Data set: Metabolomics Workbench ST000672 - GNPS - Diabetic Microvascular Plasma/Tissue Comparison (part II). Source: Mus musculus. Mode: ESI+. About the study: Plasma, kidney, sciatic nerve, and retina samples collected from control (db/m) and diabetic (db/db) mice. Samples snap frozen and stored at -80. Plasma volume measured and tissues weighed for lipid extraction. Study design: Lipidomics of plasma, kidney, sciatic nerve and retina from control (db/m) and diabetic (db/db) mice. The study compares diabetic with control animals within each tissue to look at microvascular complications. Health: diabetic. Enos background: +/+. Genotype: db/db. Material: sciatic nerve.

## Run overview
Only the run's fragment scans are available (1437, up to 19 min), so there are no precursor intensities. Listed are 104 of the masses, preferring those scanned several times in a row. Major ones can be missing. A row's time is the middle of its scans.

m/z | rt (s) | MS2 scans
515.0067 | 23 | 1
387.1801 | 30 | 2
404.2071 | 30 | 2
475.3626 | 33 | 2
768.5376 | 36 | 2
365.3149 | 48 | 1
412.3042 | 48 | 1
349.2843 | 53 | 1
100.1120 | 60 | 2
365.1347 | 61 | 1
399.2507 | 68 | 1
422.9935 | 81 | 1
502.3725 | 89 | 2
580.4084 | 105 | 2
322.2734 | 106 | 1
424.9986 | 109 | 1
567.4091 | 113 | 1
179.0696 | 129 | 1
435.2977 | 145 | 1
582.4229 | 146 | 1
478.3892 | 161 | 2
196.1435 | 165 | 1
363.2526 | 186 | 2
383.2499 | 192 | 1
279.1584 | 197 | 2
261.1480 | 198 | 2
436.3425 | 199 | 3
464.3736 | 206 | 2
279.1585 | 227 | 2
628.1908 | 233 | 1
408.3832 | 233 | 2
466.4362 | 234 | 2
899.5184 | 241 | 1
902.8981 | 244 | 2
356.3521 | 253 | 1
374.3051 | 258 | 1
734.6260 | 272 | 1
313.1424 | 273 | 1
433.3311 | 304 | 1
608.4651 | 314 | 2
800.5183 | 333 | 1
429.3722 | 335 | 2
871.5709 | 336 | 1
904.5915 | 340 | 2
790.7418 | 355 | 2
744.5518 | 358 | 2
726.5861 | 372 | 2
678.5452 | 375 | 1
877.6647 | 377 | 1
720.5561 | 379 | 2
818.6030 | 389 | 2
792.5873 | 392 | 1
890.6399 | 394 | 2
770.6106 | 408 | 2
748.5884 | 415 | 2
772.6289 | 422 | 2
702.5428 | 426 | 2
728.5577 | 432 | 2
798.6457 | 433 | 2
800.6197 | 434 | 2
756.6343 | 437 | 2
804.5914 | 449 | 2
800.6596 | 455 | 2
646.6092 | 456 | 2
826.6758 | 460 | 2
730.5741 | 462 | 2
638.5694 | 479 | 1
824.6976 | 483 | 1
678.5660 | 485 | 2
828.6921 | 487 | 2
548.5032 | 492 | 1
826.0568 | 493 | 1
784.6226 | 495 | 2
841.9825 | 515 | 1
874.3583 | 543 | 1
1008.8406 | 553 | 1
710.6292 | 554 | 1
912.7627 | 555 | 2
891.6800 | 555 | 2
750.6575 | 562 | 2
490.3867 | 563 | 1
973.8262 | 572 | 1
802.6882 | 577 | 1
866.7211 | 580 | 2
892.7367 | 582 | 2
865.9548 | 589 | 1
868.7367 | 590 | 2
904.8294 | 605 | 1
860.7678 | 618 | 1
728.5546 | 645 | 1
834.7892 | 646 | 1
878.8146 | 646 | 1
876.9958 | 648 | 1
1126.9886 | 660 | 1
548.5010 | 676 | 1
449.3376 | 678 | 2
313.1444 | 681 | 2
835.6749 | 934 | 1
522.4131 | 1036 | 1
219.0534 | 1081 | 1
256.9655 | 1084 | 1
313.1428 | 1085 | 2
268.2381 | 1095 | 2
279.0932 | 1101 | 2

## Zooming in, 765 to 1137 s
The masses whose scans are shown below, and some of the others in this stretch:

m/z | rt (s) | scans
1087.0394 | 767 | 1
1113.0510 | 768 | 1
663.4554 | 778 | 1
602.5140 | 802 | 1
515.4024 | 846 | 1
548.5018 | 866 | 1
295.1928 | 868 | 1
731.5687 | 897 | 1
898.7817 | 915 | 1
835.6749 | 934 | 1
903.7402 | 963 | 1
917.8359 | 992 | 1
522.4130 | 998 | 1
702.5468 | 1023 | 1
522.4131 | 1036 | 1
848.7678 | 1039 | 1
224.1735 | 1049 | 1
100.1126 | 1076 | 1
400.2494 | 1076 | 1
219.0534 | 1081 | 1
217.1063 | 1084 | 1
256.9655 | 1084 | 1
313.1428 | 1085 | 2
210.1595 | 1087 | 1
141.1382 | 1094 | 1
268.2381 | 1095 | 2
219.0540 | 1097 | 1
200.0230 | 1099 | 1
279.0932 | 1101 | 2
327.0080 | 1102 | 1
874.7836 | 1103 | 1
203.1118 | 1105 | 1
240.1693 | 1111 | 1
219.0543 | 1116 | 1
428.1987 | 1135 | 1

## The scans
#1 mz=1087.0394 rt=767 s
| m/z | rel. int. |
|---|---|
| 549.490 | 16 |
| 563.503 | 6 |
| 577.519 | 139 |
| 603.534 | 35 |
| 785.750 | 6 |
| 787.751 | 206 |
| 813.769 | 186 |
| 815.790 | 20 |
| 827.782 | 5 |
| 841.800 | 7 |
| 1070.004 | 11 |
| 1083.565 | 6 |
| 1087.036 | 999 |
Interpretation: Ion C70H136NO6+, likely [M+NH4]+ of C70H132O6; structure open. Class: Glycerolipids.
Peak formulas, by exact mass:
  1087.036: C70H136NO6+ (precursor)
  815.790: C54H103O4+
  813.769: C54H101O4+
  787.751: C52H99O4+
  603.534: C39H71O4+

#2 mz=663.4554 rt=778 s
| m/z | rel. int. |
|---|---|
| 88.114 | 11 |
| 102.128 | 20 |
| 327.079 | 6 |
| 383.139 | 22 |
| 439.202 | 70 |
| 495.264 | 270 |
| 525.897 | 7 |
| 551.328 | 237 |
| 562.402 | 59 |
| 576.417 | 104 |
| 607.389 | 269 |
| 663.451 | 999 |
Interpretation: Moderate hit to Tris(2,4-di-tert-butylphenyl)phosphate, CC(C)(C)c1ccc(OP(=O)(Oc2ccc(C(C)(C)C)cc2C(C)(C)C)Oc2ccc(C(C)(C)C)cc2C(C)(C)C)c(C(C)(C)C)c1; C42H63O4P as [M+H]+. The formula is firmer than the structure. Belongs to Organic acids and derivatives / Organic phosphoric acids and derivatives.
Peak formulas, by exact mass:
  663.451: C42H64O4P+ (precursor)
  607.389: C38H56O4P+ (loss of C4H8)
  551.328: C34H48O4P+
  495.264: C30H40O4P+
  439.202: C26H32O4P+

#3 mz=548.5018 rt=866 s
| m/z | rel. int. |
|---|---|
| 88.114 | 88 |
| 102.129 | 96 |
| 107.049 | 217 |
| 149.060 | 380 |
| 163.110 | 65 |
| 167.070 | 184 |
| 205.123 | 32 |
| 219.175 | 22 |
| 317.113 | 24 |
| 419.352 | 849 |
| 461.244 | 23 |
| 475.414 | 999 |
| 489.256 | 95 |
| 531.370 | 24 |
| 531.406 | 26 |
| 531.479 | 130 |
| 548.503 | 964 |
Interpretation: Likely Irganox 1076, CCCCCCCCCCCCCCCCCCOC(=O)CCc1cc(C(C)(C)C)c(O)c(C(C)(C)C)c1 or a close isomer (C35H62O3, [M+NH4]+). Class: Fatty Acyls.
Candidates for C35H62O3 [M+NH4]+, with the chance of each:
  Irganox 1076, CCCCCCCCCCCCCCCCCCOC(=O)CCc1cc(C(C)(C)C)c(O)c(C(C)(C)C)c1 0.38
  octadecyl 3-(2,3-ditert-butyl-4-hydroxyphenyl)propanoate, CCCCCCCCCCCCCCCCCCOC(=O)CCc1ccc(O)c(C(C)(C)C)c1C(C)(C)C 0.03
  not listed 0.59
Peak formulas, by exact mass:
  548.503: C35H66NO3+ (precursor)
  531.479: C35H63O3+ (loss of NH3)
  475.414: C31H55O3+ (loss of C4H11N)
  419.352: C27H47O3+
  167.070: C9H11O3+
  149.060: C9H9O2+
  107.049: C7H7O+

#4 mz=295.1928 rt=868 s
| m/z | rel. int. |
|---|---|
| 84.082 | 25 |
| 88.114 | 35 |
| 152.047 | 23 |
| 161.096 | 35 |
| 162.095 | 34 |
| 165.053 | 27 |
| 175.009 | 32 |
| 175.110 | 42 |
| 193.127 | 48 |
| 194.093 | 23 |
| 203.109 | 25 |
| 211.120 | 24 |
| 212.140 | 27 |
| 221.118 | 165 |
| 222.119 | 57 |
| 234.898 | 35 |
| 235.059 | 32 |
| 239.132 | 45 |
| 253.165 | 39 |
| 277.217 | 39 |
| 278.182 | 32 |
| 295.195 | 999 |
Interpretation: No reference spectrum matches. No formula scored well. Mass differences fit C4H8 to 239.132. Low-mass fragments fit 84.082 C5H10N+.

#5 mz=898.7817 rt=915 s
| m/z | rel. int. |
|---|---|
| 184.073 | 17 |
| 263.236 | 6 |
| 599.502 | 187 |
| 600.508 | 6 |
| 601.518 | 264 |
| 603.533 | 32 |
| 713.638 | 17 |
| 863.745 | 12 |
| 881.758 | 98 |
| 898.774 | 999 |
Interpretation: Lipid: TG 54:5 (C57H100O6, [M+NH4]+).
Peak formulas, by exact mass:
  881.758: C57H101O6+ (loss of NH3)
  863.745: C57H99O5+ (loss of H2O + NH3)
  603.533: C39H71O4+
  601.518: C39H69O4+
  599.502: C39H67O4+

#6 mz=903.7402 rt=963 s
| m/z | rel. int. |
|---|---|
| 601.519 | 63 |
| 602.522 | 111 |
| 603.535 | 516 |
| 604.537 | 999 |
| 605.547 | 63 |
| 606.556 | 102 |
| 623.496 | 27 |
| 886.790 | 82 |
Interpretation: Tentative composition C57H100NaO6+. This spectrum alone may not be enough to confirm it.

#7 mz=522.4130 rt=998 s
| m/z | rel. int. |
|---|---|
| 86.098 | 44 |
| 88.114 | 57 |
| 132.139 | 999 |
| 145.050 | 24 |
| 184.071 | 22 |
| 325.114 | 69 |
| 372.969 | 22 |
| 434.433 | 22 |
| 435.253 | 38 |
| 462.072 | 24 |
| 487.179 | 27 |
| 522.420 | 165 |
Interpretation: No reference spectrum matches. Formula candidates: C31H56NO5+, score 0.17. Low-mass fragments fit 132.139 C7H18NO+.

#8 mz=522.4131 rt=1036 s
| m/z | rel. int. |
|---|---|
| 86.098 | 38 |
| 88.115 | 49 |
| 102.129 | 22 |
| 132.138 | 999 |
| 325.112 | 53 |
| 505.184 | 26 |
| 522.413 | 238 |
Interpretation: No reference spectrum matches. Formula candidates: C31H56NO5+, score 0.25. Low-mass fragments fit 132.138 C7H18NO+.

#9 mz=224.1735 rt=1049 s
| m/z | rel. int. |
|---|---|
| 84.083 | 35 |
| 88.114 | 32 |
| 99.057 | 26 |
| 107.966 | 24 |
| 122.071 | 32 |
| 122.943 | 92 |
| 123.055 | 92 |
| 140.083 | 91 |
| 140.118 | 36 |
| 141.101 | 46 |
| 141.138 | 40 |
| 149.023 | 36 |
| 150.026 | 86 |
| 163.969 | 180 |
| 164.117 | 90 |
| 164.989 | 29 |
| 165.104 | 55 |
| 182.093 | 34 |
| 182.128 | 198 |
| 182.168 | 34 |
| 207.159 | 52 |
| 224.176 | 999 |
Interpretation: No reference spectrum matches. No formula scored well. Mass differences fit C3H6 to 182.128. Low-mass fragments fit 141.138 C8H17N2+, 140.118 C7H14N3+.

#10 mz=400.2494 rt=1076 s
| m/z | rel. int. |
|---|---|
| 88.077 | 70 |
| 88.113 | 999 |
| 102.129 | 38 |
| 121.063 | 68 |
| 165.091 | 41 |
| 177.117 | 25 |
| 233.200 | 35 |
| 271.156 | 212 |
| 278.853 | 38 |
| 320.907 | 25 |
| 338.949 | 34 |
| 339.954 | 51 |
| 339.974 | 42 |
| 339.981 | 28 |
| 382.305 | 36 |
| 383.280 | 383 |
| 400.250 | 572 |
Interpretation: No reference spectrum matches. No formula scored well. Low-mass fragments fit 88.113 C5H14N+, 88.077 C4H10NO+.

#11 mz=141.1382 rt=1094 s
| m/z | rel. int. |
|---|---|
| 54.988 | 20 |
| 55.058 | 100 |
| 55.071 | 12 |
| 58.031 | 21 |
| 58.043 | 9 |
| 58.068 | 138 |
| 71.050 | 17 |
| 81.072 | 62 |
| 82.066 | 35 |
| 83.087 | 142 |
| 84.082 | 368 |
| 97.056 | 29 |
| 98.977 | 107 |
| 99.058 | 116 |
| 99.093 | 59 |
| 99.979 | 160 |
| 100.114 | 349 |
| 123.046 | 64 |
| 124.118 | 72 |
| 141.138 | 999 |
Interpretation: Tentative composition C8H17N2+.

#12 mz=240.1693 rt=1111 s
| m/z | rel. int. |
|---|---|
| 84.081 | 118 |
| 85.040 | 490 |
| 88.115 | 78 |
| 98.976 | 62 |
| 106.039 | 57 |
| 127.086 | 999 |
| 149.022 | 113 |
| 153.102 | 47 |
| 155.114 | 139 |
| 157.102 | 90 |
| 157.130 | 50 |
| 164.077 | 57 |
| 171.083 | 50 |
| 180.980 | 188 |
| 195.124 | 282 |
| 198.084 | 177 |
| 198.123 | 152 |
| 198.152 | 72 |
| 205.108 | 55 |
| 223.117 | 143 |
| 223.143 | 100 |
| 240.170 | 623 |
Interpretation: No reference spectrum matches. Formula candidates: C12H22N3O2+, score 0.59. Assuming C12H22N3O2+: peaks explained: 223.143 C12H19N2O2+, 153.102 C8H13N2O+, 127.086 C6H11N2O+, 106.039 C5H4N3+, 85.040 C3H5N2O+, 84.081 C5H10N+. Mass differences fit C3H6 to 198.123.

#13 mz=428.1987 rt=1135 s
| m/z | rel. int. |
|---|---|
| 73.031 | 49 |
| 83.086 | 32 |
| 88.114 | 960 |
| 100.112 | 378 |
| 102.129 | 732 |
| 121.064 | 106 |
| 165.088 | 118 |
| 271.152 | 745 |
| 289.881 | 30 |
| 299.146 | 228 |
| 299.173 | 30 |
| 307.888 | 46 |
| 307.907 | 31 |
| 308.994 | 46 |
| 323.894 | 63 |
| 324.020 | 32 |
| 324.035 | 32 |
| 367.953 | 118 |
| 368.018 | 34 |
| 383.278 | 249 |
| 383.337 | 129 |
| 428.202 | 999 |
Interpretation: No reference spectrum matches. No formula scored well. Low-mass fragments fit 102.129 C6H16N+, 100.112 C6H14N+.

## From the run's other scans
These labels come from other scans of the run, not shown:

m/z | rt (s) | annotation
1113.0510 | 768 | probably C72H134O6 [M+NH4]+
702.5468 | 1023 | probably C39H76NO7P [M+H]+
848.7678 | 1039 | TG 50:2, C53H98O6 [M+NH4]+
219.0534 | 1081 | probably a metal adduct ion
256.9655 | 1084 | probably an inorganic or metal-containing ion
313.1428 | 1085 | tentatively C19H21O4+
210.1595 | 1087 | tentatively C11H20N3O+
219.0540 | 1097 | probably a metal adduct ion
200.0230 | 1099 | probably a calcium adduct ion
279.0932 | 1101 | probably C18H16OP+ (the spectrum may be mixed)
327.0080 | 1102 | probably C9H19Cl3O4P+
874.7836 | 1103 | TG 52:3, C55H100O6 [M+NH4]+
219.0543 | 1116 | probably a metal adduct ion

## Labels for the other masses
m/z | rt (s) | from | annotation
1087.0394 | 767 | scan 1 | probably C70H132O6 [M+NH4]+
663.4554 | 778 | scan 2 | tentatively Tris(2,4-di-tert-butylphenyl)phosphate or an isomer, C42H63O4P [M+H]+, usually a lab contaminant
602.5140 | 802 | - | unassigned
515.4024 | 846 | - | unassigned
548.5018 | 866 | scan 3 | likely Irganox 1076 or an isomer, C35H62O3 [M+NH4]+, usually a lab contaminant
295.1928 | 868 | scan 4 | unassigned
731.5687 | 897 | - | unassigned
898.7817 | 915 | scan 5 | TG 54:5, C57H100O6 [M+NH4]+
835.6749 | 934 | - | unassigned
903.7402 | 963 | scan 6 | tentatively C57H100NaO6+
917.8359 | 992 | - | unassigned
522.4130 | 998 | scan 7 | unassigned
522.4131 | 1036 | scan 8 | unassigned
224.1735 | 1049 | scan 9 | unassigned
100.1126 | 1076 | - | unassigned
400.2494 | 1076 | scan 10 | unassigned
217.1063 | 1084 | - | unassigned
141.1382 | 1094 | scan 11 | tentatively C8H17N2+
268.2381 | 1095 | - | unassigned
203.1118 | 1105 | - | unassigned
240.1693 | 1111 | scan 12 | unassigned
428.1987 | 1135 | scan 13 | unassigned